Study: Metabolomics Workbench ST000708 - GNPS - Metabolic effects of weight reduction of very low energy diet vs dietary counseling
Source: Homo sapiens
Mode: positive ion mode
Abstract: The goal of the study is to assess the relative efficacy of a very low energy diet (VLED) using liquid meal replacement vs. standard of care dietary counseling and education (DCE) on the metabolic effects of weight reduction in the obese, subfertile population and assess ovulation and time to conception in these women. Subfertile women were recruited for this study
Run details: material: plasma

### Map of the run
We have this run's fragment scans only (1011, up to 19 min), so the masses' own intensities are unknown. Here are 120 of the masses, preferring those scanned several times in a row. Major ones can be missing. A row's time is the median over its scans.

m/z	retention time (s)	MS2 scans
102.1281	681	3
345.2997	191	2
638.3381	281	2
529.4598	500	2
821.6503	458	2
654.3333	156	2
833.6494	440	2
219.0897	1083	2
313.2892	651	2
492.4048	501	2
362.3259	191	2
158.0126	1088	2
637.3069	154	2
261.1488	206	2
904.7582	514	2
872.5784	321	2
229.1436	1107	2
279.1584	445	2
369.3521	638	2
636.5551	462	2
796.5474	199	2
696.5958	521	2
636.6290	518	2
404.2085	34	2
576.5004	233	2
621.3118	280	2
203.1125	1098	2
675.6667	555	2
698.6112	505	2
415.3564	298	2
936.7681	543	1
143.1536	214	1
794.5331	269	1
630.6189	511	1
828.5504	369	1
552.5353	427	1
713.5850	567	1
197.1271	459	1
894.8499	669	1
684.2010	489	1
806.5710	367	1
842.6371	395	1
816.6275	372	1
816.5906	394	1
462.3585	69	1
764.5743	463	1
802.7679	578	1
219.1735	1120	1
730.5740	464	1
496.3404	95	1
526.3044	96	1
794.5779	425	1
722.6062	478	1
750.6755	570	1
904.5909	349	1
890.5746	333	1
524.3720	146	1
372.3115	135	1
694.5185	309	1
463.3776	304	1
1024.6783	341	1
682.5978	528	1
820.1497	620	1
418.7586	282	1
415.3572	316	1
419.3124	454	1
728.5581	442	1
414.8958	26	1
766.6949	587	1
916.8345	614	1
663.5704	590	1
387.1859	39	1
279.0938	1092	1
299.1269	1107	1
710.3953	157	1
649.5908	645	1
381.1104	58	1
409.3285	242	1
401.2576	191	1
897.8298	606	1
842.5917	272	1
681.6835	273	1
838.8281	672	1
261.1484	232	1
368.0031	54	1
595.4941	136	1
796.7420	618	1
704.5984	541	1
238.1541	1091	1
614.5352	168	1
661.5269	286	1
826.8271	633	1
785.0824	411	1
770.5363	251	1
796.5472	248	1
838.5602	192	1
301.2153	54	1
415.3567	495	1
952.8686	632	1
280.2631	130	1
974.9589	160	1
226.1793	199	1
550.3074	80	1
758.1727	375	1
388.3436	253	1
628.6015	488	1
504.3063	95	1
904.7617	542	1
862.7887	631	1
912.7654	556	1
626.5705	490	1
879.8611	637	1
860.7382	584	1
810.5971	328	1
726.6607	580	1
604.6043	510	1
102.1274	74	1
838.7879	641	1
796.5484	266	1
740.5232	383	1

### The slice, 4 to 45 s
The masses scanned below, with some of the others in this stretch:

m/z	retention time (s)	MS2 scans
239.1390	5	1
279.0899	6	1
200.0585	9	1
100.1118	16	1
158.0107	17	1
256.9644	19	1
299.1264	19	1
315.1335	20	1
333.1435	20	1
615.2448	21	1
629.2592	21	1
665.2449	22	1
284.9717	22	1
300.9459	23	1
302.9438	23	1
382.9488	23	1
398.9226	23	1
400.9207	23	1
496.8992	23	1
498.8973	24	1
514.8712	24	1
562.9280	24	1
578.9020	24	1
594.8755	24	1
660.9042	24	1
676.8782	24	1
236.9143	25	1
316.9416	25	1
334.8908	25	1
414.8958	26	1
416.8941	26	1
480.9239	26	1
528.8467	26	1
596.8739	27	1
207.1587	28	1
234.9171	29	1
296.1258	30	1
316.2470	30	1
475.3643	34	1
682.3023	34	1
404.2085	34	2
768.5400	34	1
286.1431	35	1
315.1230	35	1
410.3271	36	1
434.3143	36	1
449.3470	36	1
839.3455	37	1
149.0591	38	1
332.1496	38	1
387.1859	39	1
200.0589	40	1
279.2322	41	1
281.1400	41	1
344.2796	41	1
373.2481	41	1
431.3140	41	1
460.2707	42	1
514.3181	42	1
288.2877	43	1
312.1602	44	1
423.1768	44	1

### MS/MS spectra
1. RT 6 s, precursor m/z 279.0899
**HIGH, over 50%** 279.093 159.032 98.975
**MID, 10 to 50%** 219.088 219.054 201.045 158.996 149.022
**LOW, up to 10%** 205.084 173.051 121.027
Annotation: Likely metal adduct ion.

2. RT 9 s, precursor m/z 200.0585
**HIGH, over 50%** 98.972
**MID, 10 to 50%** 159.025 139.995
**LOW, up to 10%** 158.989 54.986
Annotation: Reads as calcium adduct ion (CaC7H14NO3+).

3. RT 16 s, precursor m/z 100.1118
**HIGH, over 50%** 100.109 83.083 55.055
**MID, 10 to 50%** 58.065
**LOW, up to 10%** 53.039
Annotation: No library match. No formula scored well. Mass differences fit C3H6 to 58.065. Small ions: 58.065 C3H8N+, 55.055 C4H7+.

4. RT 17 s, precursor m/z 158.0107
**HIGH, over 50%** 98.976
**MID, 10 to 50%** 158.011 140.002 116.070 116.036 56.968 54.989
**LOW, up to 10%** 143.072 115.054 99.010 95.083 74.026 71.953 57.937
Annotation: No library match. No formula scored well.

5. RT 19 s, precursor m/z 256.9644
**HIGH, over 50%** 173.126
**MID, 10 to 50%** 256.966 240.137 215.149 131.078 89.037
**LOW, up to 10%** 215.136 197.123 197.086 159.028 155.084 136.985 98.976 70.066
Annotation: Likely inorganic or metal-containing ion. This scan alone may not settle the call.

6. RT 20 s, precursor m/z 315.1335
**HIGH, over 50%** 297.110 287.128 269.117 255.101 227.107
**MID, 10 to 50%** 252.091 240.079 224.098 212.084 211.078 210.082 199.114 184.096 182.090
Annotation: Ion formula probably C17H19N2O4+. This scan alone may not settle the call.

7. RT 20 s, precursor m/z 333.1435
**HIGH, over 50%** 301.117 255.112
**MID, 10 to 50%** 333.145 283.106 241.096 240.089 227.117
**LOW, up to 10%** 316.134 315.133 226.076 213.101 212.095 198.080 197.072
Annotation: C17H21N2O5+; most likely C17H20N2O5 as [M+H]+. No structure assigned. This scan alone may not settle the call.
Assigned peaks: 197.072: C12H9N2O+ | 213.101: C13H13N2O+ | 227.117: C14H15N2O+ | 241.096: C14H13N2O2+ (C3H8O3 lost) | 255.112: C15H15N2O2+ (C2H6O3 lost) | 283.106: C16H15N2O3+ | 301.117: C16H17N2O4+ (CH4O lost) | 315.133: C17H19N2O4+ (H2O lost) | 333.145: C17H21N2O5+ (precursor)

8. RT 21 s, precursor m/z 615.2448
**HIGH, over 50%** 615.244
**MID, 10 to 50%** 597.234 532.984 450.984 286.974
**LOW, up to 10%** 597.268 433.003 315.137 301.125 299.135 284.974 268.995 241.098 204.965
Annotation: C33H35N4O8+; most likely C33H34N4O8 as [M+H]+. No structure assigned.

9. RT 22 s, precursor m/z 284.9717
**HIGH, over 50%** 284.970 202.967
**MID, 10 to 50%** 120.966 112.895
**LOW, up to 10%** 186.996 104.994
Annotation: Likely inorganic or metal-containing ion.

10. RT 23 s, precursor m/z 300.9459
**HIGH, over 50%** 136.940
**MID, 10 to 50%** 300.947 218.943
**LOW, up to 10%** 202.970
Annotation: Likely inorganic or metal-containing ion.

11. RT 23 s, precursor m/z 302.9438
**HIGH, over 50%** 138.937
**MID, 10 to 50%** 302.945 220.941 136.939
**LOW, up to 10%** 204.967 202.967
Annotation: Likely inorganic or metal-containing ion.

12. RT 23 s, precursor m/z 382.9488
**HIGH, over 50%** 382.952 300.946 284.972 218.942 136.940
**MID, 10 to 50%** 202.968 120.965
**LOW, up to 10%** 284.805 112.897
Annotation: Likely inorganic or metal-containing ion.

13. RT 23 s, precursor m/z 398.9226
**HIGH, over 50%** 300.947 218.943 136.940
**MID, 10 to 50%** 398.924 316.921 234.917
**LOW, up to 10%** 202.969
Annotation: Likely inorganic or metal-containing ion.

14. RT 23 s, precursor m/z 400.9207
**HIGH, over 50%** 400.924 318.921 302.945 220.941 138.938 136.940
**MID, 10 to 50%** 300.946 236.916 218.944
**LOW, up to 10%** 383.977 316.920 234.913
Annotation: Likely inorganic or metal-containing ion.

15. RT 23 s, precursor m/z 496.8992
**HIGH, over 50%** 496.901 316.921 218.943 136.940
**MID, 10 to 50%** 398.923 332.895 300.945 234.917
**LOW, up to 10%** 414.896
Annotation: Likely inorganic or metal-containing ion.

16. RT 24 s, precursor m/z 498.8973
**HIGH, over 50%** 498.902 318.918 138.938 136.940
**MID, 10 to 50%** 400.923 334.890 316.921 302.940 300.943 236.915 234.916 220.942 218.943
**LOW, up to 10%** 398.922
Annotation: Likely salt cluster ion.

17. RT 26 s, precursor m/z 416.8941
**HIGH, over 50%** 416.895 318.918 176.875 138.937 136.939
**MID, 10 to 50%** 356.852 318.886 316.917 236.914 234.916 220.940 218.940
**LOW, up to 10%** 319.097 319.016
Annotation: Likely inorganic or metal-containing ion.

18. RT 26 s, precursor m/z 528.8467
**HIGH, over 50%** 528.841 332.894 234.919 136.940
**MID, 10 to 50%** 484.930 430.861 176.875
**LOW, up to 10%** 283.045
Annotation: Likely inorganic or metal-containing ion.

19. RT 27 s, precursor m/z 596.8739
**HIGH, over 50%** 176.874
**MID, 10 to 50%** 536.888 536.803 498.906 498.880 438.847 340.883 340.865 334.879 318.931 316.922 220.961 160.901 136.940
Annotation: Likely inorganic or metal-containing ion. This scan alone may not settle the call.

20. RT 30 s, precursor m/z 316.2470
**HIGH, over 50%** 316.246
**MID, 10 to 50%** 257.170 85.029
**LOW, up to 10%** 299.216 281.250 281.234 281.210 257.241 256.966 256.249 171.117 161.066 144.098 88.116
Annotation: Ion formula probably C17H34NO4+.

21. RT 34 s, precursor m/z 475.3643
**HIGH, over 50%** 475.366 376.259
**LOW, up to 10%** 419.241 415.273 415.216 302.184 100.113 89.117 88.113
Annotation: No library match. No formula scored well. Small ions: 100.113 C6H14N+, 88.113 C5H14N+.

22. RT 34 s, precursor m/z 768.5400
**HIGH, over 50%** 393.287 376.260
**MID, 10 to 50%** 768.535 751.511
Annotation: [2M+NH4]+ of C21H33N3O3; best candidate, uncertain: CC(C)(C)C(=O)Nc1cc(NC(=O)C(C)(C)C)cc(NC(=O)C(C)(C)C)c1. Another ion of the same compound would help confirm this.
Assigned peaks: 751.511: C42H67N6O6+ (NH3 lost) | 768.535: C42H70N7O6+ (precursor)

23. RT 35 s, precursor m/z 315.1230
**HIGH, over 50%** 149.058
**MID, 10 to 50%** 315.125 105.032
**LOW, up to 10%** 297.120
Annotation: Likely Diethylene glycol dibenzoate, O=C(OCCOCCOC(=O)c1ccccc1)c1ccccc1 (C18H18O5, [M+H]+).
Ranked candidates for C18H18O5 [M+H]+: 0.89 Diethylene glycol dibenzoate, O=C(OCCOCCOC(=O)c1ccccc1)c1ccccc1 | 0.11 not listed
Assigned peaks: 105.032: C7H5O+ benzoyl | 149.058: C9H9O2+ (*CCOC(=O)c1ccccc1) | 315.125: C18H19O5+ (precursor)

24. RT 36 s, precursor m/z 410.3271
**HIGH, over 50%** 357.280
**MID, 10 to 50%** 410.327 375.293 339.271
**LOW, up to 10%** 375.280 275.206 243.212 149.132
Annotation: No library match. Candidate ion formulas, none certain: C24H44NO4+, score 0.71.

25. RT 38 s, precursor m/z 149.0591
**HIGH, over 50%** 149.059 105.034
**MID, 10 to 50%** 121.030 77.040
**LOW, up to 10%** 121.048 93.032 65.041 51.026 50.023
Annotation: Ion formula probably C9H9O2+. May be an in-source fragment.

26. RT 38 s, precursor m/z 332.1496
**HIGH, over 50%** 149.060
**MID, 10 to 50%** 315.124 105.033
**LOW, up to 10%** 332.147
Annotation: Appears at about the same time as scan 23, and the two masses fit one molecule, C18H18O5, as [M+H]+ there and [M+NH4]+ here. Likely Diethylene glycol dibenzoate, O=C(OCCOCCOC(=O)c1ccccc1)c1ccccc1 (C18H18O5, [M+NH4]+).
Ranked candidates for C18H18O5 [M+NH4]+: 0.87 Diethylene glycol dibenzoate, O=C(OCCOCCOC(=O)c1ccccc1)c1ccccc1 | 0.13 not listed
Assigned peaks: 105.033: C7H5O+ benzoyl | 149.060: C9H9O2+ (*CCOC(=O)c1ccccc1) | 315.124: C18H19O5+ (NH3 lost) | 332.147: C18H22NO5+ (precursor)

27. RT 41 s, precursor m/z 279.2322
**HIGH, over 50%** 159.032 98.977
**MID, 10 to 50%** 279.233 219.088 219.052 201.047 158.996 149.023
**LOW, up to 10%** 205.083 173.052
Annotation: Ion formula probably C18H31O2+. The call may need more than this one scan. Some main peaks are unassigned, so the spectrum may be mixed.

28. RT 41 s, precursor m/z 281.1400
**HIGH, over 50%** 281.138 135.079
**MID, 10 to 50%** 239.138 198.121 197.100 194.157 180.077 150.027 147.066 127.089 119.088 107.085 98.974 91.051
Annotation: Ion formula probably C15H21O5+.

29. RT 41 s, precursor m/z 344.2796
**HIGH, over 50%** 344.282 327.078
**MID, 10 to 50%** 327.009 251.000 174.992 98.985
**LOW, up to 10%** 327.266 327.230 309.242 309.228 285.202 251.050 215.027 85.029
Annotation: Ion formula probably C19H38NO4+. Some main peaks are unassigned, so the spectrum may be mixed.

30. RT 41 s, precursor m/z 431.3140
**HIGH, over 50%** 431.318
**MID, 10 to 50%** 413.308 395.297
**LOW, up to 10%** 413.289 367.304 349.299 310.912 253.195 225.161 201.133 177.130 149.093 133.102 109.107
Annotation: Ion formula probably C27H43O4+.
Assigned peaks: 133.102: C10H13+ | 253.195: C19H25+ | 395.297: C27H39O2+ (2 H2O lost) | 431.318: C27H43O4+ (precursor)

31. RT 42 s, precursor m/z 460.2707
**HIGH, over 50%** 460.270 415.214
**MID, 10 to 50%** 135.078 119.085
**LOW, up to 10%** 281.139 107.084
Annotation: Ion formula probably C26H38NO6+.
Assigned peaks: 107.084: C8H11+ | 119.085: C9H11+ | 281.139: C15H21O5+ | 415.214: C24H31O6+ (C2H7N lost) | 460.270: C26H38NO6+ (precursor)

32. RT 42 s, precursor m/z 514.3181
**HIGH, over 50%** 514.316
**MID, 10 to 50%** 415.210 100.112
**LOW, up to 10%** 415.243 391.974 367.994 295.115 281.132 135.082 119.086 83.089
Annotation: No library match. Candidate ion formulas, none certain: C30H44NO6+, score 0.58. Under C30H44NO6+: peaks explained: 415.210 C24H31O6+, 295.115 C15H19O6+, 281.132 C22H17+, 135.082 C9H11O+, 119.086 C9H11+, 100.112 C6H14N+.

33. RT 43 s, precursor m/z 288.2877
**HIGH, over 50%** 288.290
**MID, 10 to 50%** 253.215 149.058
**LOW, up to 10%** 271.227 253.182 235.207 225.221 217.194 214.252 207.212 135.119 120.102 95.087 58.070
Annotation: Ion formula probably C17H38NO2+.

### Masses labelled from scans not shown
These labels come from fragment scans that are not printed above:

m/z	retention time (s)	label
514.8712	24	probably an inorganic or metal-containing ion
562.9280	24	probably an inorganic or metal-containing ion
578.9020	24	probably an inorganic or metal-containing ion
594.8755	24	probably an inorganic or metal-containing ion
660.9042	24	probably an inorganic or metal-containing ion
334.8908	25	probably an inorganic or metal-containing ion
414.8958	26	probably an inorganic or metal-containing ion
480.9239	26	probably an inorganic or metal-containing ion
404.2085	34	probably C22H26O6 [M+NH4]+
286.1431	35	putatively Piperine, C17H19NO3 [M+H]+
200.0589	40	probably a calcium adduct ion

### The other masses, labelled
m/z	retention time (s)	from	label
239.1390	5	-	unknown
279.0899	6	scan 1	probably a metal adduct ion
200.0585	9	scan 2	probably a calcium adduct ion
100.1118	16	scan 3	unknown
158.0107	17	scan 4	unknown
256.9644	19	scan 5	probably an inorganic or metal-containing ion
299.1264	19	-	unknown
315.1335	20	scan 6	tentatively C17H19N2O4+
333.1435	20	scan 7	probably C17H20N2O5 [M+H]+
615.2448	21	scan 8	probably C33H34N4O8 [M+H]+
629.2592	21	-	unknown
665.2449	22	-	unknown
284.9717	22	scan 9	probably an inorganic or metal-containing ion
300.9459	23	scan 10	probably an inorganic or metal-containing ion
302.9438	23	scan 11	probably an inorganic or metal-containing ion
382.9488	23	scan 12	probably an inorganic or metal-containing ion
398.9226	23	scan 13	probably an inorganic or metal-containing ion
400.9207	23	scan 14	probably an inorganic or metal-containing ion
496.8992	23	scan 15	probably an inorganic or metal-containing ion
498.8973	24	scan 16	probably a salt cluster ion
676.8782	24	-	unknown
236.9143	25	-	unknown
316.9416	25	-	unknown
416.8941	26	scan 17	probably an inorganic or metal-containing ion
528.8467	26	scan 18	probably an inorganic or metal-containing ion
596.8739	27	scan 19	probably an inorganic or metal-containing ion
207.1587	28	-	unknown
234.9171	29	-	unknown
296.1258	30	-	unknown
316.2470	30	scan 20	tentatively C17H34NO4+
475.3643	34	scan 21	unknown
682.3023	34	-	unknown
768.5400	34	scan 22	tentatively CC(C)(C)C(=O)Nc1cc(NC(=O)C(C)(C)C)cc(NC(=O)C(C)(C)C)c1, C21H33N3O3 [2M+NH4]+, usually a lab contaminant
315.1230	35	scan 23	likely Diethylene glycol dibenzoate, C18H18O5 [M+H]+, usually a lab contaminant
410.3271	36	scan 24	unknown
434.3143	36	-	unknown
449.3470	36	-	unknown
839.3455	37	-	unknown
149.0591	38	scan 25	tentatively C9H9O2+
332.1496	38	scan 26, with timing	probably [M+NH4]+ of the molecule that gives 315.1230 (likely Diethylene glycol dibenzoate), usually a lab contaminant
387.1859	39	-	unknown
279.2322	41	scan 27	tentatively C18H31O2+ (the spectrum may be mixed)
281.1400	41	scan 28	tentatively C15H21O5+
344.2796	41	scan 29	tentatively C19H38NO4+ (the spectrum may be mixed)
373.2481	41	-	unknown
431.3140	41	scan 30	tentatively C27H43O4+
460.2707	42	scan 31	tentatively C26H38NO6+
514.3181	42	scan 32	unknown
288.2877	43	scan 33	tentatively C17H38NO2+
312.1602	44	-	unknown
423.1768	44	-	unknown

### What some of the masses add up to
- At 35 s, 2 masses probably come from one molecule, likely Diethylene glycol dibenzoate (C18H18O5), usually a lab contaminant: 315.1230 [M+H]+ and 332.1496 [M+NH4]+.